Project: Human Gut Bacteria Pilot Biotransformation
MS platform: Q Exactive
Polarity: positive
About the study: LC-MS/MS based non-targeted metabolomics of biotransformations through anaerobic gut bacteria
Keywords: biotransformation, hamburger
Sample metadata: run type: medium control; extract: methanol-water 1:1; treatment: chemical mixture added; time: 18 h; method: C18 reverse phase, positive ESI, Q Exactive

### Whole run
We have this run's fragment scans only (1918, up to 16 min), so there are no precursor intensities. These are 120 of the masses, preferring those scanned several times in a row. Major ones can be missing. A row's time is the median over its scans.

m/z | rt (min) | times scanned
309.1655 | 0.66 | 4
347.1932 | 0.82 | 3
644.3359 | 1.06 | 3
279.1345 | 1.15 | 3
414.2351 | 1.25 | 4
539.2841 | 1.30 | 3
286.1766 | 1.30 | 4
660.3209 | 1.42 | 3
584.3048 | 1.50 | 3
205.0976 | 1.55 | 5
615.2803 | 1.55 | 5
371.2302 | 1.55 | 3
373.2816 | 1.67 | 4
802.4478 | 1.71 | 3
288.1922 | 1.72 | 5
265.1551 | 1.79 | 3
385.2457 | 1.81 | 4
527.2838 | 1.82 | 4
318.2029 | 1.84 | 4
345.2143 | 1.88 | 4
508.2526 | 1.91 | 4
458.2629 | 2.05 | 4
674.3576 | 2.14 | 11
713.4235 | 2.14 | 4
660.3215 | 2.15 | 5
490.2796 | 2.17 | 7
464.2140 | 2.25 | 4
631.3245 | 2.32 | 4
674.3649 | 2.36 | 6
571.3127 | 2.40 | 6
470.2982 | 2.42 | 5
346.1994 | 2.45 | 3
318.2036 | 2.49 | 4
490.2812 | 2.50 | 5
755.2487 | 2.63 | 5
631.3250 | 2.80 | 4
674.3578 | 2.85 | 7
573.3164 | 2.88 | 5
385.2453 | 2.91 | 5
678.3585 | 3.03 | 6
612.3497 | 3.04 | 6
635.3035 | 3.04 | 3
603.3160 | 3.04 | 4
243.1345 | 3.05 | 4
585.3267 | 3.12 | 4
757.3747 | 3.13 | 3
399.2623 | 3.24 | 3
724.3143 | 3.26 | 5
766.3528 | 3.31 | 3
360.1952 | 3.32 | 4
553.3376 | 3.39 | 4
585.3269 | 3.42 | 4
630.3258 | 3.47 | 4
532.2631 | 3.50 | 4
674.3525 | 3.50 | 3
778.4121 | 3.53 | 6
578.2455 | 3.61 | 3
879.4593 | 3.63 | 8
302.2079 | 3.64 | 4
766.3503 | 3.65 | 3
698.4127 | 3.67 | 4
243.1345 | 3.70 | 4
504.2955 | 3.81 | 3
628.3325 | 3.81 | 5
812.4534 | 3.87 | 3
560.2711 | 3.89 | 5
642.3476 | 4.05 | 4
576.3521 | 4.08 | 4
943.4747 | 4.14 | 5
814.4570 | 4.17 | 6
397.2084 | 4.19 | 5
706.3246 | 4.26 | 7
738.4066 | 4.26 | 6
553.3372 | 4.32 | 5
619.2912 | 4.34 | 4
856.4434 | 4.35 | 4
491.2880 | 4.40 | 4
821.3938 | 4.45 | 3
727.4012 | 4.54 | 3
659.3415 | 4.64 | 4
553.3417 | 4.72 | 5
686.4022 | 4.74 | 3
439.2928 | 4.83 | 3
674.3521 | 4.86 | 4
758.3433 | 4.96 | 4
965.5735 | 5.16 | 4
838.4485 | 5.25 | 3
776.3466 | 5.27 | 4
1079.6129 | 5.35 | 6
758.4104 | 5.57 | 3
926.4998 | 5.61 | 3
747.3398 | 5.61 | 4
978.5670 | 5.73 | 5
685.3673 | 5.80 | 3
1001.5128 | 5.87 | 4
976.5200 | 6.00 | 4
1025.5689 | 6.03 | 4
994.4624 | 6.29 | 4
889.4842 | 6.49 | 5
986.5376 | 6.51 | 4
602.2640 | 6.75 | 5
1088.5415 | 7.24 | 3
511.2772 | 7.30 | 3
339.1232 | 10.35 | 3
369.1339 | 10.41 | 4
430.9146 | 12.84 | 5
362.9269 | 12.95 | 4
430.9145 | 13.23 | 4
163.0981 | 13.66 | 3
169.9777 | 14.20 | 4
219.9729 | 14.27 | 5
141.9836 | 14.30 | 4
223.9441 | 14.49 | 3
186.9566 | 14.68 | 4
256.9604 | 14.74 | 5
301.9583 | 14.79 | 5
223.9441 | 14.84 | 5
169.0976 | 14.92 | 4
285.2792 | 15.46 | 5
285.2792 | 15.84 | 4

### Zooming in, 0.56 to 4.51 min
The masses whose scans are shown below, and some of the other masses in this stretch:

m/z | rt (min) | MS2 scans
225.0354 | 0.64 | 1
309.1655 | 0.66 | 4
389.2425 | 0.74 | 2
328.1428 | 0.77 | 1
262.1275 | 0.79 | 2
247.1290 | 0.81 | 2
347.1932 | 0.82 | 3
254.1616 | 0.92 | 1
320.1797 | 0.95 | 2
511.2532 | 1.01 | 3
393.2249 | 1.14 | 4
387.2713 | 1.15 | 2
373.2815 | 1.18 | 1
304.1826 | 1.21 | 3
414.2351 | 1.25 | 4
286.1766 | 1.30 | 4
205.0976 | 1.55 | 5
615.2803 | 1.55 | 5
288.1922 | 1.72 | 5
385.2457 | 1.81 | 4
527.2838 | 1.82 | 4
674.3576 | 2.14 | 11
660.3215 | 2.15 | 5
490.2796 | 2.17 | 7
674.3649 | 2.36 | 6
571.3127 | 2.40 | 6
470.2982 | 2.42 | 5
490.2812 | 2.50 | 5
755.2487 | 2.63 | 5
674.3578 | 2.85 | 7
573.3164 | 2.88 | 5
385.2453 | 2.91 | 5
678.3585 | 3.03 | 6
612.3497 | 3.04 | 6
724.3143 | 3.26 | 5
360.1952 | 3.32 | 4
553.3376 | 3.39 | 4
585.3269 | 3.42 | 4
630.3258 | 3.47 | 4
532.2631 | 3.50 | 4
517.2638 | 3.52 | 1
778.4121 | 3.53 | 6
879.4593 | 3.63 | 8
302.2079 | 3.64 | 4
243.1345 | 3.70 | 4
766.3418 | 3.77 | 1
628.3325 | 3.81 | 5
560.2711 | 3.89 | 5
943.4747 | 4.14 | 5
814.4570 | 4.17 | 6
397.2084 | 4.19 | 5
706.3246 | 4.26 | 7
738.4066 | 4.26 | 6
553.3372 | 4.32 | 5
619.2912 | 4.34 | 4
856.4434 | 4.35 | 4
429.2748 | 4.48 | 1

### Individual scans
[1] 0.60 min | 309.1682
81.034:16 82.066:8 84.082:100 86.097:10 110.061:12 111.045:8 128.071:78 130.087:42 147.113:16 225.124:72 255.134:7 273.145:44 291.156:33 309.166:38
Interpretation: Fragments with one fitting formula: 147.113 C6H15N2O2+, 130.087 C6H12NO2+, 128.071 C6H10NO2+, 111.045 C6H7O2+, 110.061 C6H8NO+, 86.097 C5H12N+, 84.082 C5H10N+, 82.066 C5H8N+, 81.034 C5H5O+. Often a marker: 84.082 (lysine or pipecolate immonium); isomers are possible. Candidate ion formulas, none certain: C13H21N6O3+, score 0.17.

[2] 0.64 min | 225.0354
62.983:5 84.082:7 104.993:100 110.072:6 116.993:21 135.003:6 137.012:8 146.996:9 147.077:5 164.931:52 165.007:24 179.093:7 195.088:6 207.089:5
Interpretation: Unassigned.

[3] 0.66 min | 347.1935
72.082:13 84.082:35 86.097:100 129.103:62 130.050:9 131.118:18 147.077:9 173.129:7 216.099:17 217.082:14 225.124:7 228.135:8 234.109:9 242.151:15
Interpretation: Tentatively Ile-Gln-Ser, CCC(C)C(N)C(=O)NC(CCC(N)=O)C(=O)NC(CO)C(=O)O or a related isomer (C14H26N4O6, [M+H]+). Estimated probability 0.51. Class: Polypeptides.
Ranked candidates for C14H26N4O6 [M+H]+:
- Ile-Gln-Ser, CCC(C)C(N)C(=O)NC(CCC(N)=O)C(=O)NC(CO)C(=O)O: 0.20
- Leu-Gln-Ser, CC(C)CC(N)C(=O)NC(CCC(N)=O)C(=O)NC(CO)C(=O)O: 0.12
- something else: 0.68
Peak formulas, by exact mass:
- 242.151: C11H20N3O3+
- 234.109: C8H16N3O5+
- 228.135: C10H18N3O3+
- 225.124: C11H17N2O3+
- 217.082: C8H13N2O5+
- 216.099: C8H14N3O4+
- 173.129: C8H17N2O2+
- 147.077: C5H11N2O3+
- 131.118: C6H15N2O+
- 130.050: C5H8NO3+
- 129.103: C6H13N2O+
- 86.097: C5H12N+
- 84.082: C5H10N+
- 72.082: C4H10N+

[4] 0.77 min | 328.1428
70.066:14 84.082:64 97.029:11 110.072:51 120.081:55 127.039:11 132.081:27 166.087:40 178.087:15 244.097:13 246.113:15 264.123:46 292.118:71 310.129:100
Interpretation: Fragments with one fitting formula: 132.081 C9H10N+, 127.039 C6H7O3+, 120.081 C8H10N+, 110.072 C5H8N3+, 97.029 C5H5O2+, 84.082 C5H10N+, 70.066 C4H8N+. Often a marker: 120.081 (phenylalanine immonium), 110.072 (histidine immonium), 84.082 (lysine or pipecolate immonium); isomers are possible.

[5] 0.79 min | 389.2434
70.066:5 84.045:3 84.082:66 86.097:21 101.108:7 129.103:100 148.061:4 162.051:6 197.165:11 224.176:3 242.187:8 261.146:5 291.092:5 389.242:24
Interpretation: Candidate ion formulas, none certain: C22H33N2O4+, score 0.61. The first would be C22H32N2O4 as [M+H]+. If C22H33N2O4+: fragment formulas: 197.165 C11H21N2O+, 129.103 C6H13N2O+, 101.108 C5H13N2+, 86.097 C5H12N+, 84.082 C5H10N+, 70.066 C4H8N+.

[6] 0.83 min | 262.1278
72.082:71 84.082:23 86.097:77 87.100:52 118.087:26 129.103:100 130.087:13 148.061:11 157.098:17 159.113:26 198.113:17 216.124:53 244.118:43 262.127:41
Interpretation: Precursor loses H2O to 244.118, CH2O2 to 216.124, CH2O2 + H2O to 198.113. Fragments with one fitting formula: 159.113 C7H15N2O2+, 157.098 C7H13N2O2+, 148.061 C5H10NO4+, 130.087 C6H12NO2+, 129.103 C6H13N2O+, 118.087 C5H12NO2+, 86.097 C5H12N+, 84.082 C5H10N+, 72.082 C4H10N+. Often a marker: 86.097 (leucine or isoleucine immonium), 84.082 (lysine or pipecolate immonium); isomers are possible. Candidate ion formulas, none certain: C10H17N5NaO2+, score 0.10.

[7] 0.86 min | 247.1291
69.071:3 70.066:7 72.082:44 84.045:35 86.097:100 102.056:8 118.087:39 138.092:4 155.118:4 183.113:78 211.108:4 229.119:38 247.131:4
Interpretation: Tentatively H-glu-val-oh, CC(C)C(NC(=O)C(N)CCC(=O)O)C(=O)O or a related isomer (C10H18N2O5, [M+H]+). Estimated probability 0.52. Class: Carboxylic acids and derivatives.
Ranked candidates for C10H18N2O5 [M+H]+:
- H-glu-val-oh, CC(C)C(NC(=O)C(N)CCC(=O)O)C(=O)O: 0.42
- gamma-glutamylvaline, CC(C)C(NC(=O)CCC(N)C(=O)O)C(=O)O: 0.11
- something else: 0.47
Peak formulas, by exact mass:
- 247.131: C10H19N2O5+ (precursor)
- 229.119: C10H17N2O4+ (loss of H2O)
- 211.108: C10H15N2O3+ (loss of 2 H2O)
- 183.113: C9H15N2O2+ (loss of CH2O2 + H2O)
- 155.118: C8H15N2O+ (loss of C2H4O4)
- 138.092: C8H12NO+
- 118.087: C5H12NO2+
- 102.056: C4H8NO2+
- 86.097: C5H12N+
- 84.045: C4H6NO+
- 72.082: C4H10N+
- 70.066: C4H8N+

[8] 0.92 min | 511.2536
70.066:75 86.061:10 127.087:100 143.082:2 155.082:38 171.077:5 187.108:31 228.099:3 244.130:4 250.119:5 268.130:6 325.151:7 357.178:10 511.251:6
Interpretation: Tentatively CC(NC(=O)C1CCCN1C(=O)CNC(=O)C1CC(O)CN1C(=O)C1CCCN1C(=O)CN)C(=O)O or a related isomer (C22H34N6O8, [M+H]+). Estimated probability 0.65. Class: Polypeptides.
Peak formulas, by exact mass:
- 511.251: C22H35N6O8+ (precursor)
- 357.178: C15H25N4O6+
- 325.151: C14H21N4O5+
- 268.130: C12H18N3O4+
- 250.119: C12H16N3O3+
- 187.108: C8H15N2O3+
- 171.077: C7H11N2O3+
- 155.082: C7H11N2O2+
- 127.087: C6H11N2O+
- 86.061: C4H8NO+
- 70.066: C4H8N+

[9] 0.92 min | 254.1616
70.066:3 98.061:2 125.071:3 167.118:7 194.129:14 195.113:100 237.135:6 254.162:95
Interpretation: Tentatively Verpacamide A, NC(N)=NCCCC1NC(=O)C2CCCN2C1=O or a related isomer (C11H19N5O2, [M+H]+). Estimated probability 0.60. Class: Carboxylic acids and derivatives.
Peak formulas, by exact mass:
- 254.162: C11H20N5O2+ (precursor)
- 237.135: C11H17N4O2+ (loss of NH3)
- 195.113: C10H15N2O2+ (loss of CH5N3)
- 194.129: C10H16N3O+ (loss of CH4N2O)
- 167.118: C9H15N2O+ (loss of C2H5N3O)

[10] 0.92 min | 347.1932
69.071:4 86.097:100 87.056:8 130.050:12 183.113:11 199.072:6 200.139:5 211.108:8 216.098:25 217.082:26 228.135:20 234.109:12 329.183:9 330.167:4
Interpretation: Tentatively Ile-Asn-Thr, CCC(C)C(N)C(=O)NC(CC(N)=O)C(=O)NC(C(=O)O)C(C)O or a related isomer (C14H26N4O6, [M+H]+). Estimated probability 0.52. Class: Polypeptides.
Ranked candidates for C14H26N4O6 [M+H]+:
- Ile-Asn-Thr, CCC(C)C(N)C(=O)NC(CC(N)=O)C(=O)NC(C(=O)O)C(C)O: 0.42
- Leu-Asn-Thr, CC(C)CC(N)C(=O)NC(CC(N)=O)C(=O)NC(C(=O)O)C(C)O: 0.07
- something else: 0.51
Peak formulas, by exact mass:
- 330.167: C14H24N3O6+ (loss of NH3)
- 329.183: C14H25N4O5+ (loss of H2O)
- 234.109: C8H16N3O5+
- 228.135: C10H18N3O3+
- 217.082: C8H13N2O5+
- 216.098: C8H14N3O4+
- 211.108: C10H15N2O3+
- 200.139: C9H18N3O2+
- 199.072: C8H11N2O4+
- 183.113: C9H15N2O2+
- 130.050: C5H8NO3+
- 87.056: C3H7N2O+
- 86.097: C5H12N+
- 69.071: C5H9+

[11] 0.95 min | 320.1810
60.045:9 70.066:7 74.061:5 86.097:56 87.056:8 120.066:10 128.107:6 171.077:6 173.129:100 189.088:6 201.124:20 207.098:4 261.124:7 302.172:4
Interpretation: C13H26N3O6+; most likely C13H25N3O6 as [M+H]+. No structure assigned. Estimated probability 0.97. Class: Polypeptides.
Peak formulas, by exact mass:
- 302.172: C13H24N3O5+ (loss of H2O)
- 207.098: C7H15N2O5+
- 201.124: C9H17N2O3+
- 189.088: C7H13N2O4+
- 173.129: C8H17N2O2+
- 171.077: C7H11N2O3+
- 128.107: C7H14NO+
- 120.066: C4H10NO3+
- 87.056: C3H7N2O+
- 86.097: C5H12N+
- 74.061: C3H8NO+
- 70.066: C4H8N+
- 60.045: C2H6NO+

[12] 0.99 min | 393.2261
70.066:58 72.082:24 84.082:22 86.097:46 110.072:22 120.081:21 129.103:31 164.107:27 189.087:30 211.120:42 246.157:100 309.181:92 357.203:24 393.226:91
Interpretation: Ion formula probably C18H29N6O4+. Estimated probability 0.59.
Ranked candidates for C18H28N6O4 [M+H]+:
- Ala-Arg-Phe, CC(N)C(=O)NC(CCCN=C(N)N)C(=O)NC(Cc1ccccc1)C(=O)O: 0.32
- something else: 0.68
Peak formulas, by exact mass:
- 393.226: C18H29N6O4+ (precursor)
- 309.181: C16H25N2O4+ (loss of C2H4N4)
- 246.157: C9H20N5O3+
- 211.120: C9H15N4O2+
- 189.087: C7H13N2O4+
- 164.107: C10H14NO+
- 129.103: C6H13N2O+
- 120.081: C8H10N+
- 110.072: C5H8N3+
- 86.097: C5H12N+
- 84.082: C5H10N+
- 72.082: C4H10N+
- 70.066: C4H8N+

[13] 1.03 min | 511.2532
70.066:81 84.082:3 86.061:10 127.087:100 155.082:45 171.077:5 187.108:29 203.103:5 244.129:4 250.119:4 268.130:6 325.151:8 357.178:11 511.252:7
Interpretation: Tentatively CC(NC(=O)C1CCCN1C(=O)CNC(=O)C1CC(O)CN1C(=O)C1CCCN1C(=O)CN)C(=O)O or a related isomer (C22H34N6O8, [M+H]+). Estimated probability 0.65. Class: Polypeptides.
Peak formulas, by exact mass:
- 511.252: C22H35N6O8+ (precursor)
- 357.178: C15H25N4O6+
- 325.151: C14H21N4O5+
- 268.130: C12H18N3O4+
- 250.119: C12H16N3O3+
- 203.103: C8H15N2O4+
- 187.108: C8H15N2O3+
- 171.077: C7H11N2O3+
- 155.082: C7H11N2O2+
- 127.087: C6H11N2O+
- 86.061: C4H8NO+
- 70.066: C4H8N+

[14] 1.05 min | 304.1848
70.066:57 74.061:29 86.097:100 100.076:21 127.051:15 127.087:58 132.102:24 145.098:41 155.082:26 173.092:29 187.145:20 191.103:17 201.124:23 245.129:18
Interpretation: C13H26N3O5+; most likely C13H25N3O5 as [M+H]+. No structure assigned. Estimated probability 0.71.
Peak formulas, by exact mass:
- 201.124: C9H17N2O3+
- 191.103: C7H15N2O4+
- 187.145: C9H19N2O2+
- 173.092: C7H13N2O3+
- 155.082: C7H11N2O2+
- 145.098: C6H13N2O2+
- 132.102: C6H14NO2+
- 127.087: C6H11N2O+
- 127.051: C5H7N2O2+
- 100.076: C5H10NO+
- 86.097: C5H12N+
- 74.061: C3H8NO+
- 70.066: C4H8N+

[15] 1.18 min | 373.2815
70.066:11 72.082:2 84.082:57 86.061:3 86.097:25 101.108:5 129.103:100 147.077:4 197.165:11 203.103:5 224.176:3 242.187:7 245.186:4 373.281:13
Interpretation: Tentatively Leu-Lys-Leu, CC(C)CC(N)C(=O)NC(CCCCN)C(=O)NC(CC(C)C)C(=O)O or a related isomer (C18H36N4O4, [M+H]+). Estimated probability 0.52. Class: Polypeptides.
Peak formulas, by exact mass:
- 373.281: C18H37N4O4+ (precursor)
- 242.187: C12H24N3O2+
- 203.103: C8H15N2O4+
- 197.165: C11H21N2O+
- 147.077: C5H11N2O3+
- 129.103: C6H13N2O+
- 101.108: C5H13N2+
- 86.097: C5H12N+
- 84.082: C5H10N+
- 70.066: C4H8N+

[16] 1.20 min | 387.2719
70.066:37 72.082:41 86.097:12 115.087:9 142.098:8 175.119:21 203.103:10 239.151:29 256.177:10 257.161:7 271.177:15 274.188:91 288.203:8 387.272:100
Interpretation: C17H35N6O4+; most likely C17H34N6O4 as [M+H]+. No structure assigned. Estimated probability 0.98. Class: Polypeptides.
Ranked candidates for C17H34N6O4 [M+H]+:
- Val-Arg-Ile, CCC(C)C(NC(=O)C(CCCN=C(N)N)NC(=O)C(N)C(C)C)C(=O)O: 0.10
- Val-Arg-Leu, CC(C)CC(NC(=O)C(CCCN=C(N)N)NC(=O)C(N)C(C)C)C(=O)O: 0.09
- something else: 0.81
Peak formulas, by exact mass:
- 387.272: C17H35N6O4+ (precursor)
- 288.203: C12H26N5O3+ (loss of C5H9NO)
- 274.188: C11H24N5O3+
- 271.177: C12H23N4O3+
- 257.161: C11H21N4O3+
- 256.177: C11H22N5O2+
- 239.151: C11H19N4O2+
- 203.103: C8H15N2O4+
- 175.119: C6H15N4O2+
- 142.098: C6H12N3O+
- 115.087: C5H11N2O+
- 86.097: C5H12N+
- 72.082: C4H10N+
- 70.066: C4H8N+

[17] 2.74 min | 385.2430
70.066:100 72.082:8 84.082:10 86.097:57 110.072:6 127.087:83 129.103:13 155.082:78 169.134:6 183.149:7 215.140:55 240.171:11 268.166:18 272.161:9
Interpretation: Fragments with one fitting formula: 169.134 C9H17N2O+, 155.082 C7H11N2O2+, 129.103 C6H13N2O+, 127.087 C6H11N2O+, 110.072 C5H8N3+, 86.097 C5H12N+, 84.082 C5H10N+. Often a marker: 86.097 (leucine or isoleucine immonium); isomers are possible.

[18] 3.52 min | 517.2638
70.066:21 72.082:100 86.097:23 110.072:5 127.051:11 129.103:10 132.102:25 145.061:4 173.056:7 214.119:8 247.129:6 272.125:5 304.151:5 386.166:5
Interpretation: C21H37N6O9+; most likely C21H36N6O9 as [M+H]+. No structure assigned. Estimated probability 0.85.
Peak formulas, by exact mass:
- 304.151: C12H22N3O6+
- 272.125: C11H18N3O5+
- 247.129: C10H19N2O5+
- 214.119: C9H16N3O3+
- 173.056: C6H9N2O4+
- 145.061: C5H9N2O3+
- 132.102: C6H14NO2+
- 129.103: C6H13N2O+
- 127.051: C5H7N2O2+
- 110.072: C5H8N3+
- 86.097: C5H12N+
- 72.082: C4H10N+
- 70.066: C4H8N+

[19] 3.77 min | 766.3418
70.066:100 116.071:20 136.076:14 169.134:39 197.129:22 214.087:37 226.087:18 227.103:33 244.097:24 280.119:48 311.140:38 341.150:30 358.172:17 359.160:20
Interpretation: Fragments with one fitting formula: 169.134 C9H17N2O+, 136.076 C8H10NO+, 116.071 C5H10NO2+.

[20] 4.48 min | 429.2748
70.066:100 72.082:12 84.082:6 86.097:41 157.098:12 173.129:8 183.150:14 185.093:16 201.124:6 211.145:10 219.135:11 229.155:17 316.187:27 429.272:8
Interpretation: Fragments with one fitting formula: 173.129 C8H17N2O2+, 157.098 C7H13N2O2+, 86.097 C5H12N+, 84.082 C5H10N+. Often a marker: 86.097 (leucine or isoleucine immonium); isomers are possible.

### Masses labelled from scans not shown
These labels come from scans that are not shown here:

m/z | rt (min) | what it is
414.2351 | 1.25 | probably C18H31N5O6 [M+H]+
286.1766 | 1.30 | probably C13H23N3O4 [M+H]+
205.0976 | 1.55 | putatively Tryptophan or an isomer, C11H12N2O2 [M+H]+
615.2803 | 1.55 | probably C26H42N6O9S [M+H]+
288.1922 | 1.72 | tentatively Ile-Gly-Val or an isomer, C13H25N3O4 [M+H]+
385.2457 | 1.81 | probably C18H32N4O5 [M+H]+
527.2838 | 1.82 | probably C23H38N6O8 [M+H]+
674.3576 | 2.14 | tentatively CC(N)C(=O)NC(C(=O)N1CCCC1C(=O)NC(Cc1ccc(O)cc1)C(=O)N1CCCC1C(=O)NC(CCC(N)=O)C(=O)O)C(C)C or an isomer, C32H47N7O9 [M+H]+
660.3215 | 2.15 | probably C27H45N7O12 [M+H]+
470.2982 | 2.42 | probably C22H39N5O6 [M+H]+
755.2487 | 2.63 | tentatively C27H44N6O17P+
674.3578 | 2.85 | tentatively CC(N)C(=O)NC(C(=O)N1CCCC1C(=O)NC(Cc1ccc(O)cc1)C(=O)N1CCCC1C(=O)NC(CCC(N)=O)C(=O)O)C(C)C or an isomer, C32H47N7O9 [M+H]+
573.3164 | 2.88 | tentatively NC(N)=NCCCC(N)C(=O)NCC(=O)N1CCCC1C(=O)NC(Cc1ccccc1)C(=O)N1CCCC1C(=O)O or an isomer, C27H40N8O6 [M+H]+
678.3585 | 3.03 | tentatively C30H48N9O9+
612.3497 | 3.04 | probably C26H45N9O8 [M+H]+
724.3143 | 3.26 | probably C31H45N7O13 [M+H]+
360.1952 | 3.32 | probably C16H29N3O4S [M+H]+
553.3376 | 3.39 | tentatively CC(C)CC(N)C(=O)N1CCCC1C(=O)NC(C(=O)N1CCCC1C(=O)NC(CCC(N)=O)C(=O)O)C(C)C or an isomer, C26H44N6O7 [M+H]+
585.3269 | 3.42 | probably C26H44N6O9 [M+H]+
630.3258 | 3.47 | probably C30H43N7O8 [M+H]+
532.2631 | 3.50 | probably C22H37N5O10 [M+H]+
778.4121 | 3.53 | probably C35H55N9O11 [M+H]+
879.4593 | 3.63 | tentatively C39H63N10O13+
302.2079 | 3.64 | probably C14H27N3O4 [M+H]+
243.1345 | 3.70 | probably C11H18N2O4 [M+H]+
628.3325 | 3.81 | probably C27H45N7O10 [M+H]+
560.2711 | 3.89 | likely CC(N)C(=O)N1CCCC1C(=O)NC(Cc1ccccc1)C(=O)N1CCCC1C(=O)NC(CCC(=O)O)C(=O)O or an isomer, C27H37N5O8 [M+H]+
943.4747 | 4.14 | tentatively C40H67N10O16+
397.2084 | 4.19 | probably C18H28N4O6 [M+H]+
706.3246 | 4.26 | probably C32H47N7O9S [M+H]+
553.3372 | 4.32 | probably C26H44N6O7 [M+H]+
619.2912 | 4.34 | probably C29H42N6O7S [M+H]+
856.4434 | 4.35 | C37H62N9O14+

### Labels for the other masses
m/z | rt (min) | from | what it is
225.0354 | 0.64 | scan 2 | unlabelled
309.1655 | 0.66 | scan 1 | unlabelled
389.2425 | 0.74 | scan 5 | unlabelled
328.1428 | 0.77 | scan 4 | unlabelled
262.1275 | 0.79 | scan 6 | unlabelled
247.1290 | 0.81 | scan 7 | tentatively H-glu-val-oh or an isomer, C10H18N2O5 [M+H]+
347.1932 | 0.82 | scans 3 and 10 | tentatively Ile-Gln-Ser or an isomer, C14H26N4O6 [M+H]+
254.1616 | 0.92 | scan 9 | tentatively Verpacamide A or an isomer, C11H19N5O2 [M+H]+
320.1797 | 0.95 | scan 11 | probably C13H25N3O6 [M+H]+
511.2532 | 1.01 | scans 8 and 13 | tentatively CC(NC(=O)C1CCCN1C(=O)CNC(=O)C1CC(O)CN1C(=O)C1CCCN1C(=O)CN)C(=O)O or an isomer, C22H34N6O8 [M+H]+
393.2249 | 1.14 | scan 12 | tentatively C18H29N6O4+
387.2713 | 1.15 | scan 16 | probably C17H34N6O4 [M+H]+
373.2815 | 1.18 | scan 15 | tentatively Leu-Lys-Leu or an isomer, C18H36N4O4 [M+H]+
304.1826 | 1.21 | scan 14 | probably C13H25N3O5 [M+H]+
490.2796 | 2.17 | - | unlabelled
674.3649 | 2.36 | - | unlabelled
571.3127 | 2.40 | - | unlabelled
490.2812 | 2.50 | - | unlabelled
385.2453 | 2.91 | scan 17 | unlabelled
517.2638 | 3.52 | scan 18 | probably C21H36N6O9 [M+H]+
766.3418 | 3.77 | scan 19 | unlabelled
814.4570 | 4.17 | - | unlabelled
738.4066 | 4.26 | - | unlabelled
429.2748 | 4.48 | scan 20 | unlabelled